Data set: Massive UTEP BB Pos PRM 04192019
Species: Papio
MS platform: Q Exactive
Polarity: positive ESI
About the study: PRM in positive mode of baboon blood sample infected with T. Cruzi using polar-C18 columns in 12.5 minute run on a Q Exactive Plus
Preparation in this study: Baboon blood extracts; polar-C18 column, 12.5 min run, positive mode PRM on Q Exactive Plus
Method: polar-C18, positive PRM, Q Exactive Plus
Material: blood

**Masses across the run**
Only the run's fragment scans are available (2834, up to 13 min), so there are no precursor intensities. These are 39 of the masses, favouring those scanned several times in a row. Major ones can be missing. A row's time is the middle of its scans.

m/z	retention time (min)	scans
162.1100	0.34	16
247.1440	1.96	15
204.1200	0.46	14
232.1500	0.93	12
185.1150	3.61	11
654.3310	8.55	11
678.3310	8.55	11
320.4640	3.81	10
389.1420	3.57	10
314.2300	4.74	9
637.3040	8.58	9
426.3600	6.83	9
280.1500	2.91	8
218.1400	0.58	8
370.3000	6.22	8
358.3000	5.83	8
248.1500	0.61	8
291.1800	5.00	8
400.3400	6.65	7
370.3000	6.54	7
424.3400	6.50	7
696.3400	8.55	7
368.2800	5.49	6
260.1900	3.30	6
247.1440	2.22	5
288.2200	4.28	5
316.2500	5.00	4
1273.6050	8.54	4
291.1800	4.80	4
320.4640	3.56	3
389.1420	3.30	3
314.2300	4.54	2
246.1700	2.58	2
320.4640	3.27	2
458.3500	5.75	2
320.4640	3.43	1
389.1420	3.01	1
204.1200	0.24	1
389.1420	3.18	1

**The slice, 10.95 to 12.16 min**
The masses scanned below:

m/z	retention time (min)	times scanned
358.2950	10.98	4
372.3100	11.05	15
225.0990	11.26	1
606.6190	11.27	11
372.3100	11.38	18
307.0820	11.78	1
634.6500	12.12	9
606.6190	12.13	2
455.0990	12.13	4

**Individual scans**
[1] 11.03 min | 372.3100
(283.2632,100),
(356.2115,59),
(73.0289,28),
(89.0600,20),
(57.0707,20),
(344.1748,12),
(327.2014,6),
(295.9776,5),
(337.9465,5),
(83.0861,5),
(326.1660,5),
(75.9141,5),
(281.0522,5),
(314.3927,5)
Tentative composition C21H42NO4+. The call may need more than this one scan. Estimated probability 0.60.
Peaks: m/z 57.0707 C4H9+; m/z 73.0289 C3H5O2+; m/z 83.0861 C6H11+; m/z 283.2632 C18H35O2+ (C3H7NO2 lost)

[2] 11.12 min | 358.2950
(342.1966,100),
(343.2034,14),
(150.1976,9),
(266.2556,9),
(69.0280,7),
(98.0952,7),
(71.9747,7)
Tentative composition C20H40NO4+. This ion alone may not settle the call.

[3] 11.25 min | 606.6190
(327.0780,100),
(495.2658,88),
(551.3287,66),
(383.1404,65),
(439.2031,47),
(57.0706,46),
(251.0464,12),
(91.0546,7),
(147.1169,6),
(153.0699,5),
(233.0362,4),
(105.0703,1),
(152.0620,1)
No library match. Formula: undetermined. By mass alone: 91.0546 C7H7+, 57.0706 C4H9+.

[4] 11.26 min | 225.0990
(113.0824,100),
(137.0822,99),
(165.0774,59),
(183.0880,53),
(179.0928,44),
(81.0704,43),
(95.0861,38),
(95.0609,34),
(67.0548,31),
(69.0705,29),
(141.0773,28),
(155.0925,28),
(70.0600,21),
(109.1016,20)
C9H13N4O3+; most likely C9H12N4O3 as [M+H]+. No structure assigned. A better scan would help confirm this. Estimated probability 0.79.
Peaks: m/z 67.0548 C5H7+; m/z 69.0705 C5H9+; m/z 81.0704 C6H9+; m/z 95.0609 C5H7N2+; m/z 95.0861 C7H11+; m/z 113.0824 C4H9N4+; m/z 137.0822 C6H9N4+ (C3H4O3 lost); m/z 141.0773 C5H9N4O+ (C4H4O2 lost); m/z 155.0925 C6H11N4O+ (C3H2O2 lost); m/z 165.0774 C7H9N4O+ (C2H4O2 lost); m/z 179.0928 C8H11N4O+ (CH2O2 lost); m/z 183.0880 C7H11N4O2+ (C2H2O lost)

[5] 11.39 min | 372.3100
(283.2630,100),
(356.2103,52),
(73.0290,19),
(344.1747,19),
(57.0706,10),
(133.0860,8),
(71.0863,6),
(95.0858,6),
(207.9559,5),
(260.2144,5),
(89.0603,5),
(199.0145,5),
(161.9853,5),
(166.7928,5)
Tentative composition C21H42NO4+. The call may need more than this one scan. Estimated probability 0.62.
Peaks: m/z 57.0706 C4H9+; m/z 71.0863 C5H11+; m/z 73.0290 C3H5O2+; m/z 95.0858 C7H11+; m/z 283.2630 C18H35O2+ (C3H7NO2 lost)

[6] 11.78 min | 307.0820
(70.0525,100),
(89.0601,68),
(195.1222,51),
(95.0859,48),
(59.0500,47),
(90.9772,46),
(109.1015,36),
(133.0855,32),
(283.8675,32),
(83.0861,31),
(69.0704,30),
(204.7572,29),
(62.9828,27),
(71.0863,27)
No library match. Formula: undetermined. By mass alone: 109.1015 C8H13+, 95.0859 C7H11+, 89.0601 C4H9O2+, 83.0861 C6H11+, 71.0863 C5H11+, 69.0704 C5H9+, 59.0500 C3H7O+.

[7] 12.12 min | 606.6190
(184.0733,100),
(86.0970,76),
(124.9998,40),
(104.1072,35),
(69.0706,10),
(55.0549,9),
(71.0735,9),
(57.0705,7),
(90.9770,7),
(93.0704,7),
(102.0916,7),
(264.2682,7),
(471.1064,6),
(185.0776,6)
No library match. Formula: undetermined. By mass alone: 104.1072 C5H14NO+, 93.0704 C7H9+, 86.0970 C5H12N+, 69.0706 C5H9+, 57.0705 C4H9+, 55.0549 C4H7+.

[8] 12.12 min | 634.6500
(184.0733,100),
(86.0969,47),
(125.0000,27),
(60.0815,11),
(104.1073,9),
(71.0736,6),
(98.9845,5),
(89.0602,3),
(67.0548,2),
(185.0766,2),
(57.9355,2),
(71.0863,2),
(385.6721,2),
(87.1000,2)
Reads as inorganic or metal-containing ion. A better scan would help confirm this. Estimated probability 0.78.

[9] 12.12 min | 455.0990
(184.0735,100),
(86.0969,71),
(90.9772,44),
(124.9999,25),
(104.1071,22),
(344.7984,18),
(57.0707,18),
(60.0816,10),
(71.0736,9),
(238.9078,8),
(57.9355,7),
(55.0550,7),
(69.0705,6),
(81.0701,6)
Reads as inorganic or metal-containing ion. A better scan would help confirm this. Estimated probability 0.78.

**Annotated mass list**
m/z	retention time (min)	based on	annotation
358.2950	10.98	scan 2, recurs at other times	tentatively C20H40NO4+ (perhaps background, or a peak's tail)
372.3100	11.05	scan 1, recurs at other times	tentatively C21H42NO4+ (perhaps background, or a peak's tail)
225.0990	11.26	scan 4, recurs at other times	probably C9H12N4O3 [M+H]+ (perhaps background, or a peak's tail)
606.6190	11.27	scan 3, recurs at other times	no label (perhaps background, or a peak's tail)
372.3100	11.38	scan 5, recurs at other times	tentatively C21H42NO4+ (perhaps background, or a peak's tail)
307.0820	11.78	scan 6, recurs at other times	no label (perhaps background, or a peak's tail)
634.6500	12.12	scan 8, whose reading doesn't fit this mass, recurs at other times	no label (perhaps background, or a peak's tail)
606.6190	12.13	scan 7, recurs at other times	no label (perhaps background, or a peak's tail)
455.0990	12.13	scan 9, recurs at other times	probably an inorganic or metal-containing ion (perhaps background, or a peak's tail)